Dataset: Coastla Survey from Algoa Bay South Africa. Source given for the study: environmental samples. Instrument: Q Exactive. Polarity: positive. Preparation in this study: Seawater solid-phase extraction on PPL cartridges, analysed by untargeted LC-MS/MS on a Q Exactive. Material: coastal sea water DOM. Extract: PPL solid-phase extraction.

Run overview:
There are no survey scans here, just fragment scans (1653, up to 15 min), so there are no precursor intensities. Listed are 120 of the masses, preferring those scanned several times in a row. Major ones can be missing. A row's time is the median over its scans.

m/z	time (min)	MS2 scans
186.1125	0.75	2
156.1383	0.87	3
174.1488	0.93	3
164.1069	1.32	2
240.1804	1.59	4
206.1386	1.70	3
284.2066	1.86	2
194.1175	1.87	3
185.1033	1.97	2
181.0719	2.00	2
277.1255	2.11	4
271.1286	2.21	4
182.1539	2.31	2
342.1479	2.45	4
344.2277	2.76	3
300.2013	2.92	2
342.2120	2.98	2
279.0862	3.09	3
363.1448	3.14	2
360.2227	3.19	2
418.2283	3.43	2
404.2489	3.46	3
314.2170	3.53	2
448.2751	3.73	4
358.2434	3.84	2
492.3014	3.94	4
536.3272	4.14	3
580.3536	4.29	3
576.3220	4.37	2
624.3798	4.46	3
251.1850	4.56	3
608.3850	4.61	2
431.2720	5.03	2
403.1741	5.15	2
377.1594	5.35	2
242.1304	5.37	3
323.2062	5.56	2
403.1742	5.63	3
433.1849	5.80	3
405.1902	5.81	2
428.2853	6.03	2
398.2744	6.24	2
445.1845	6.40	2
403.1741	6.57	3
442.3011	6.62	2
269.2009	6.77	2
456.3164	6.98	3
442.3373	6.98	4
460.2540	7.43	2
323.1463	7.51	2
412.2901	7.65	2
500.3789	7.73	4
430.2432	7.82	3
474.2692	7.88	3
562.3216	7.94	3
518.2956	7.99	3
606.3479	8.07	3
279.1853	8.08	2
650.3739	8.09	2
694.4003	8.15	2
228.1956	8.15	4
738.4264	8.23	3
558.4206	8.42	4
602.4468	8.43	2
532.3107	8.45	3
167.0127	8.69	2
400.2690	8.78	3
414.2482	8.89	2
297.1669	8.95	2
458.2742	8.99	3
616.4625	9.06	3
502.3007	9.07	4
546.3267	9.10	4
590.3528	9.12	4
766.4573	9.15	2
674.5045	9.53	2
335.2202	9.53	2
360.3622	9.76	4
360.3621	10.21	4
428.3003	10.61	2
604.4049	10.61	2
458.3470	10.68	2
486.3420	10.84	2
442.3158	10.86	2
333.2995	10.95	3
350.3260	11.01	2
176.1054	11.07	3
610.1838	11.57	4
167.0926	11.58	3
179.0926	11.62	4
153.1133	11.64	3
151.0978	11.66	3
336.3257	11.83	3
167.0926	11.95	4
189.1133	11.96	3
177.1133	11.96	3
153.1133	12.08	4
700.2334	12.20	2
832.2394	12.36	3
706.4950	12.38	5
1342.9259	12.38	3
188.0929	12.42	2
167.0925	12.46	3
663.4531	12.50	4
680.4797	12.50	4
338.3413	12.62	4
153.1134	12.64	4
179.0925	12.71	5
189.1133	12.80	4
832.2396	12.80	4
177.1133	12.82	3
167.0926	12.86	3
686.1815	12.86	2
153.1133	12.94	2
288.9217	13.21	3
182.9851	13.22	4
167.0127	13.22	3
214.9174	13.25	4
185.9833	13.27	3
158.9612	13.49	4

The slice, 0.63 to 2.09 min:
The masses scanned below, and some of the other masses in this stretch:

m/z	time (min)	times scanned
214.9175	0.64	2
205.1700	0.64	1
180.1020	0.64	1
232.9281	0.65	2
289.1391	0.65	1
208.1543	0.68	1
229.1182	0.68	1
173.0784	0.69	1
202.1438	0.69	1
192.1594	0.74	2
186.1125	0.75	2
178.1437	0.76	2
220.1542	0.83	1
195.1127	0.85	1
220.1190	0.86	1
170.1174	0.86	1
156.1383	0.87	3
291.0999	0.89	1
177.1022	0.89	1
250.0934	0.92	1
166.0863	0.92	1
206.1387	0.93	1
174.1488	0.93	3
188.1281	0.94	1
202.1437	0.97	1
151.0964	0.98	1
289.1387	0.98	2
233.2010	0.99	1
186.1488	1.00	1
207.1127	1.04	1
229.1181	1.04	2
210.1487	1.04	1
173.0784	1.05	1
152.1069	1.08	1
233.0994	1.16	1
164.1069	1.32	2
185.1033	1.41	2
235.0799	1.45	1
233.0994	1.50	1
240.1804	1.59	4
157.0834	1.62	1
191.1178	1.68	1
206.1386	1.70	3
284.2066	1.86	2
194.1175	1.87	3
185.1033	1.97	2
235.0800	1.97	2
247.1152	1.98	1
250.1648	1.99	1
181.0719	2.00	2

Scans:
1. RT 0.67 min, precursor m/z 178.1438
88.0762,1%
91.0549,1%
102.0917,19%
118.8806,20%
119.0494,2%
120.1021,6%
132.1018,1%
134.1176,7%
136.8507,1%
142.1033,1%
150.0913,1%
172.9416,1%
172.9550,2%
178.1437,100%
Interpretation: Fragment formulas: 134.1176 C6H16NO2+, 120.1021 C5H14NO2+, 102.0917 C5H12NO+. Ion formula C8H20NO3+; adduct and structure open. Class: Organonitrogen compounds.
Structure candidates for C8H20NO3 [M]+, most likely first: bis(2-hydroxyethyl)-(3-hydroxypropyl)-methylazanium, C[N+](CCO)(CCO)CCCO (36%) | bis(2-hydroxyethyl)-(2-hydroxypropyl)-methylazanium, CC(O)C[N+](C)(CCO)CCO (3%) | not listed (61%)

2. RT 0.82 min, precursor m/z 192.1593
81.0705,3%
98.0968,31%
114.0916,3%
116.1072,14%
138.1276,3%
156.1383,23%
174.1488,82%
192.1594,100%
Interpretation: [M+H]+, C9H21NO3, CC(O)CN(CC(C)O)CC(C)O, Triisopropanolamine [level 2] Stereochemistry is not determined.

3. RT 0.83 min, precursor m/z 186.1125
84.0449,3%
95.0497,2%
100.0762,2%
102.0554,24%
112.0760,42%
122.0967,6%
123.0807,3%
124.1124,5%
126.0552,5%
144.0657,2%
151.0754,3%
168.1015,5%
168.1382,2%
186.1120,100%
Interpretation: Fragment formulas: 112.0760 C6H10NO+, 102.0554 C4H8NO2+. Ion formula C9H16NO3+; adduct and structure open.

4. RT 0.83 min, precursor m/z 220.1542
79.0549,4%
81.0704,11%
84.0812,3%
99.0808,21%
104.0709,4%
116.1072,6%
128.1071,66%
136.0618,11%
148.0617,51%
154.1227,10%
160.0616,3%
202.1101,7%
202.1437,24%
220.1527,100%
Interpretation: Neutral losses: H2O to 202.1437. Assigned product ions: 202.1437 C10H20NO3+, 148.0617 C5H10NO4+, 128.1071 C7H14NO+, 99.0808 C6H11O+. Likely formula C10H21NO4 ([M+H]+, ion C10H22NO4+).
Structure candidates for C10H21NO4 [M+H]+, most likely first: Miglustat, CCCCN1CC(O)C(O)C(O)C1CO (23%) | N-(3,5,6-trihydroxy-4-methylhexyl)propanamide, CCC(=O)NCCC(O)C(C)C(O)CO (4%) | not listed (73%)

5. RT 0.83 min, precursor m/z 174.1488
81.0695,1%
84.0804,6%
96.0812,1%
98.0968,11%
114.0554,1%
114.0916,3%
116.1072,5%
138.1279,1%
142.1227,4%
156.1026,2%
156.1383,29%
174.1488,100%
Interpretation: Fragments: 156.1383 C9H18NO+, 142.1227 C8H16NO+, 116.1072 C6H14NO+, 114.0916 C6H12NO+, 98.0968 C6H12N+, 84.0804 C5H10N+. Ion formula C9H20NO2+; adduct and structure open.

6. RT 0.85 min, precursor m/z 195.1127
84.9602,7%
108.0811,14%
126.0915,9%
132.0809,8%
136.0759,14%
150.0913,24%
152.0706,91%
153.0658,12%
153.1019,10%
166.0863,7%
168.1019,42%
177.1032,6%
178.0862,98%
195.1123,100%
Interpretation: Peaks explained: 178.0862 C10H12NO2+, 168.1019 C9H14NO2+, 152.0706 C8H10NO2+, 150.0913 C9H12NO+, 136.0759 C8H10NO+, 108.0811 C7H10N+. Ion formula C10H15N2O2+; adduct and structure open.

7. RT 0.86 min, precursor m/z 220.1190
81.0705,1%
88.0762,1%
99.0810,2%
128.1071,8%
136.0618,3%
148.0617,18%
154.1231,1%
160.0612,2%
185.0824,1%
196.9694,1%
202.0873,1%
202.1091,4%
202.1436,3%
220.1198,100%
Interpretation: Assigned product ions: 202.1091 C10H12N5+, 160.0612 C7H6N5+, 148.0617 C6H6N5+, 136.0618 C5H6N5+, 99.0810 C6H11O+, 81.0705 C6H9+. Ion formula C10H14N5O+; adduct and structure open. Class: Imidazopyrimidines.

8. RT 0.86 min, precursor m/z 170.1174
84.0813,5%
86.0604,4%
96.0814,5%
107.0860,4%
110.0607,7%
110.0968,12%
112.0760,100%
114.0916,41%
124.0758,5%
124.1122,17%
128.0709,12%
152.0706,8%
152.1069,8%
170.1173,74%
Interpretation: Fragment formulas: 124.1122 C8H14N+, 114.0916 C6H12NO+, 112.0760 C6H10NO+. Likely formula C9H15NO2 ([M+H]+, ion C9H16NO2+).

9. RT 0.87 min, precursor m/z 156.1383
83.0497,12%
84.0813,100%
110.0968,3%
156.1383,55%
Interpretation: Fragment formulas: 84.0813 C5H10N+, 83.0497 C5H7O+. Ion formula C9H18NO+; adduct and structure open. Possibly formed in the source.

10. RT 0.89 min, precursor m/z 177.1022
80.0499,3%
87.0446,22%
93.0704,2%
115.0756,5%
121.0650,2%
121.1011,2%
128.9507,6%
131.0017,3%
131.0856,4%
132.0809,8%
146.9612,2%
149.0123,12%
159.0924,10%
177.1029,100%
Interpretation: Neutral losses: H2O to 159.0924, CH3NO to 132.0809. Peaks explained: 159.0924 C10H11N2+, 132.0809 C9H10N+. Likely formula C10H12N2O ([M+H]+, ion C10H13N2O+).

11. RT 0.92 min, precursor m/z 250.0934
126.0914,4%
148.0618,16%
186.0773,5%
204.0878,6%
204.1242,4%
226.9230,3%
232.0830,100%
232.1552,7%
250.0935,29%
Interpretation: Fragments: 232.0830 C10H10N5O2+, 204.0878 C9H10N5O+, 186.0773 C9H8N5+, 148.0618 C6H6N5+. Likely formula C10H11N5O3 ([M+H]+, ion C10H12N5O3+).
Structure candidates for C10H11N5O3 [M+H]+, most likely first: O=C(O)C(=CCNc1ncnc2nc[nH]c12)CO (in silico) (8%) | 8,5'-Cyclo-2'-deoxyadenosine, Nc1ncnc2c1nc1n2C2CC(O)C(O2)C1O (6%) | not listed (86%)

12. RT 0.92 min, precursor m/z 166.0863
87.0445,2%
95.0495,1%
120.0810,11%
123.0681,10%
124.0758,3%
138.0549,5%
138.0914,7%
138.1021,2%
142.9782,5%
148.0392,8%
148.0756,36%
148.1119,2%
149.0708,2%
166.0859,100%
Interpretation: Likely formula C9H11NO2 ([M+H]+, ion C9H12NO2+).

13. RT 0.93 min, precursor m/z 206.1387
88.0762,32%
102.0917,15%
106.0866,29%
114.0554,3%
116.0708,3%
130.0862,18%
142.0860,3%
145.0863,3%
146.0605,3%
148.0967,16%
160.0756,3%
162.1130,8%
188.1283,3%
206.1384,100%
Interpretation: Assigned ions: 130.0862 C6H12NO2+, 106.0866 C4H12NO2+, 88.0762 C4H10NO+. Ion formula C9H20NO4+; adduct and structure open.

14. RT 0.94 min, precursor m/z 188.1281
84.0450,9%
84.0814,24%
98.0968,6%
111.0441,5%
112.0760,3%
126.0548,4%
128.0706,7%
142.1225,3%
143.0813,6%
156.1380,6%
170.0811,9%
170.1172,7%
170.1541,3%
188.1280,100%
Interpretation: Assigned product ions: 170.1172 C9H16NO2+, 128.0706 C6H10NO2+, 111.0441 C6H7O2+, 98.0968 C6H12N+, 84.0814 C5H10N+, 84.0450 C4H6NO+. Ion formula C9H18NO3+; adduct and structure open.

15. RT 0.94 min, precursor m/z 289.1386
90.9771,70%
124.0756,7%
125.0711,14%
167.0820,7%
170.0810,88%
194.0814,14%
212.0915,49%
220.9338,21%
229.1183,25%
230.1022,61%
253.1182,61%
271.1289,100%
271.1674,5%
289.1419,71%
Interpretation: Neutral losses: H2O to 271.1289, 2 H2O to 253.1182, C2H4O2 to 229.1183. Fragments with one fitting formula: 170.0810 C8H12NO3+, 167.0820 C8H11N2O2+, 125.0711 C6H9N2O+, 124.0756 C7H10NO+.

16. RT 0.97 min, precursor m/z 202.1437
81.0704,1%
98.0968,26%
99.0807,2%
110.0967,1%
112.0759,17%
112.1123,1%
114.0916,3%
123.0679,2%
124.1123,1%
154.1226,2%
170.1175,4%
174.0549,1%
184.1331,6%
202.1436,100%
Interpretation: Peaks explained: 184.1331 C10H18NO2+, 112.0759 C6H10NO+, 98.0968 C6H12N+. Ion formula C10H20NO3+; adduct and structure open.

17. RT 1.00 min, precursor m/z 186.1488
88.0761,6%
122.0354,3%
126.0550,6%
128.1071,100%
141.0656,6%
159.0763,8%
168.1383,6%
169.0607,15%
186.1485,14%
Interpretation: Assigned product ions: 168.1383 C10H18NO+, 128.1071 C7H14NO+, 88.0761 C4H10NO+. Likely formula C10H19NO2 ([M+H]+, ion C10H20NO2+).

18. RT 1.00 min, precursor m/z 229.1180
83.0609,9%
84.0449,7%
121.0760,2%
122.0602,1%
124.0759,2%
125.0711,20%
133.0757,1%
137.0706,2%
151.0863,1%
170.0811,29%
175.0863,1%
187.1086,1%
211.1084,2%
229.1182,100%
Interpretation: Fragments: 170.0811 C8H12NO3+, 125.0711 C6H9N2O+, 84.0449 C4H6NO+, 83.0609 C4H7N2+. Ion formula C10H17N2O4+; adduct and structure open.

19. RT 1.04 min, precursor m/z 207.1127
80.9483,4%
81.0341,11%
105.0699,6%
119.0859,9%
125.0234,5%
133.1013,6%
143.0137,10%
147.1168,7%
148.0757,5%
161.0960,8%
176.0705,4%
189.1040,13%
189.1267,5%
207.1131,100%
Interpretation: Neutral losses: CH5N to 176.0705. Peaks explained: 176.0705 C10H10NO2+, 148.0757 C9H10NO+, 133.1013 C10H13+, 119.0859 C9H11+, 105.0699 C8H9+, 81.0341 C5H5O+. Ion formula C11H15N2O2+; adduct and structure open.

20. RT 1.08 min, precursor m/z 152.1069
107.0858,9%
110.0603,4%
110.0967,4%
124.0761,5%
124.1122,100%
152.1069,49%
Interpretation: Fragments: 124.1122 C8H14N+, 107.0858 C8H11+. Ion formula C9H14NO+; adduct and structure open.

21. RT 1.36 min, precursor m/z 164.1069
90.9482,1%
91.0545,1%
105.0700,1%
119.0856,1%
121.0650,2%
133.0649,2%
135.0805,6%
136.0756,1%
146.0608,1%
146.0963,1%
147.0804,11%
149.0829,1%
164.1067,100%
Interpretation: Fragment formulas: 147.0804 C10H11O+, 136.0756 C8H10NO+, 135.0805 C9H11O+, 133.0649 C9H9O+, 121.0650 C8H9O+, 119.0856 C9H11+. Ion formula C10H14NO+; adduct and structure open. Class: Tetrahydroisoquinolines.

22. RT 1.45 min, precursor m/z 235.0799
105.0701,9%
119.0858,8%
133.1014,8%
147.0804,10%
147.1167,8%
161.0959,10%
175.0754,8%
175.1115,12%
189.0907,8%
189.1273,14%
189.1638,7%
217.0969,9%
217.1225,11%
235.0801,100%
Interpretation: Best ion formula, uncertain: C8H12N4NaO3+. This ion alone may not settle the call.

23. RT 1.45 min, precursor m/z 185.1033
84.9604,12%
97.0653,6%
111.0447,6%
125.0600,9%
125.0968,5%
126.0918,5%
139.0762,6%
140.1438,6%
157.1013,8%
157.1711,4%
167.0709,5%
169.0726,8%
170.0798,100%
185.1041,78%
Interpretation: Likely formula C7H12N4O2 ([M+H]+, ion C7H13N4O2+).

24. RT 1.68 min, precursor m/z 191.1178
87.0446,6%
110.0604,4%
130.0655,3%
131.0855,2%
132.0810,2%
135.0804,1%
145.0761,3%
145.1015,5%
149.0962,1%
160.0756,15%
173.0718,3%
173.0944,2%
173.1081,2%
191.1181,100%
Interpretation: Neutral losses: H2O to 173.1081, CH5N to 160.0756, C2H6O to 145.0761. Assigned product ions: 160.0756 C10H10NO+, 145.0761 C9H9N2+, 130.0655 C9H8N+, 110.0604 C6H8NO+. Likely formula C11H14N2O ([M+H]+, ion C11H15N2O+).
Structure candidates, most likely first: N-Methylserotonin, CNCCc1c[nH]c2ccc(O)cc12 as [M+H]+ (16%) | alline, CN1CCC2(O)c3ccccc3NC12 as [M+H]+ (10%) | N-(2-hydroxyphenyl)-4-(methylamino)butanamide, CNCCCC(=O)Nc1ccccc1O as [M+H-H2O]+ (8%) | Cytisine, O=c1cccc2n1CC1CNCC2C1 as [M+H]+ (8%) | not listed (58%)

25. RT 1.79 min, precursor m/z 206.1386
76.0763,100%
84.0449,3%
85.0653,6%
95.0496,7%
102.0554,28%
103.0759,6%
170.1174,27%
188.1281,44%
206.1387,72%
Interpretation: Peaks explained: 188.1281 C9H18NO3+, 102.0554 C4H8NO2+, 76.0763 C3H10NO+. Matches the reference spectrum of Dexpanthenol. Formula C9H19NO4, ion [M+H]+, structure CC(C)(CO)C(O)C(=O)NCCCO. A positional isomer or stereoisomer could give the same spectrum. Class: Lipids and lipid-like molecules > Fatty Acyls.

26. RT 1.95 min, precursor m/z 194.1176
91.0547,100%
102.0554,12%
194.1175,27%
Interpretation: Peaks explained: 102.0554 C4H8NO2+, 91.0547 C7H7+. Ion formula C11H16NO2+; adduct and structure open.

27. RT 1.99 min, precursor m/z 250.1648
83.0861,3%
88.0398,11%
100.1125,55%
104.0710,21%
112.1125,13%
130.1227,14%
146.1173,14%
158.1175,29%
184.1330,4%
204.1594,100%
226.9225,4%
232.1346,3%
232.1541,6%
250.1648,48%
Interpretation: Fragments: 204.1594 C10H22NO3+, 158.1175 C8H16NO2+, 100.1125 C6H14N+. Likely formula C11H23NO5 ([M+H]+, ion C11H24NO5+). Class: Carboxylic acids and derivatives.
Structure candidates for C11H23NO5 [M+H]+, most likely first: CCCCCC(NCC(O)C(O)CO)C(=O)O (in silico) (9%) | CCCCCC(NC(CO)(CO)CO)C(=O)O (in silico) (3%) | not listed (88%)

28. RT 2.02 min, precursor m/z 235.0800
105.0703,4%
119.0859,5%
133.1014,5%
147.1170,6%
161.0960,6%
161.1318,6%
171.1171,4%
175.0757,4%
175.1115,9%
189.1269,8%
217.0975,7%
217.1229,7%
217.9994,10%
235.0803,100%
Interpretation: Ion formula C8H12N4NaO3+; adduct and structure open. This ion alone may not settle the call.

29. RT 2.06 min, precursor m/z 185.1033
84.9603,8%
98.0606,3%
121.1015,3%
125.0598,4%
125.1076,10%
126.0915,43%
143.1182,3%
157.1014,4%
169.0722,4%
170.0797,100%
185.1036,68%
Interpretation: Likely formula C7H12N4O2 ([M+H]+, ion C7H13N4O2+).

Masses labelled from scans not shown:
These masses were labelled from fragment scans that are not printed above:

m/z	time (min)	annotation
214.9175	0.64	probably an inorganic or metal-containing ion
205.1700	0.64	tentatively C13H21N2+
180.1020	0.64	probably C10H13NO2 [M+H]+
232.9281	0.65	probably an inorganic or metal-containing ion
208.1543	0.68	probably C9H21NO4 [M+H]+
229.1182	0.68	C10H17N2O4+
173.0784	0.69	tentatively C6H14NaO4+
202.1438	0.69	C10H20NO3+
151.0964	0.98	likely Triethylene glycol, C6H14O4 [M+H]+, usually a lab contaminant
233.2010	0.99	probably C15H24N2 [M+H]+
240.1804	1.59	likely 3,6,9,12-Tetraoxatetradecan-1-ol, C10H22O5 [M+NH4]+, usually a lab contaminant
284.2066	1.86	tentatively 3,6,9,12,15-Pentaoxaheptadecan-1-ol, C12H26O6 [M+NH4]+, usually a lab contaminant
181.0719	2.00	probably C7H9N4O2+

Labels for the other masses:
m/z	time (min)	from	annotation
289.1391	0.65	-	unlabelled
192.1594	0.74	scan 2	putatively Triisopropanolamine, C9H21NO3 [M+H]+, usually a lab contaminant
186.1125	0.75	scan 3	C9H16NO3+
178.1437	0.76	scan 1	C8H20NO3+
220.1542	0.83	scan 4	probably C10H21NO4 [M+H]+
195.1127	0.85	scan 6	C10H15N2O2+
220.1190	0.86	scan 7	C10H14N5O+
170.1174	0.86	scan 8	probably C9H15NO2 [M+H]+
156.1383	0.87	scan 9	C9H18NO+
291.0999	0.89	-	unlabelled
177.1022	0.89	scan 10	probably C10H12N2O [M+H]+
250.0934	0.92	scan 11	probably C10H11N5O3 [M+H]+
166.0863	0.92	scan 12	probably C9H11NO2 [M+H]+
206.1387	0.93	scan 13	C9H20NO4+
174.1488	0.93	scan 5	C9H20NO2+
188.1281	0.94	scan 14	C9H18NO3+
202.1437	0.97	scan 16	C10H20NO3+
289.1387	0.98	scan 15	unlabelled
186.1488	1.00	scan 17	probably C10H19NO2 [M+H]+
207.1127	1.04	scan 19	C11H15N2O2+
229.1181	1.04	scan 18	C10H17N2O4+
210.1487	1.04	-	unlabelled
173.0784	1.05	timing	probably [M+Na]+ of the molecule that gives 151.0964 (likely Triethylene glycol), usually a lab contaminant
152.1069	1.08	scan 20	C9H14NO+
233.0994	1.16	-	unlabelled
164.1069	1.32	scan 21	C10H14NO+
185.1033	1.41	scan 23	probably C7H12N4O2 [M+H]+
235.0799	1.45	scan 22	tentatively C8H12N4NaO3+
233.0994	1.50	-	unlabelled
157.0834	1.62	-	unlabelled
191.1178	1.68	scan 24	probably C11H14N2O [M+H]+
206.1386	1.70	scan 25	putatively Dexpanthenol, C9H19NO4 [M+H]+
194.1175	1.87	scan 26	C11H16NO2+
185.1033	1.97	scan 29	probably C7H12N4O2 [M+H]+
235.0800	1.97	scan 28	probably C8H12N4NaO3+
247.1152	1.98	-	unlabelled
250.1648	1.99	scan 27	probably C11H23NO5 [M+H]+

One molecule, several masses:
- At 0.98 min, 2 masses probably come from one molecule, likely Triethylene glycol (C6H14O4), usually a lab contaminant: 151.0964 [M+H]+ and 173.0784 [M+Na]+.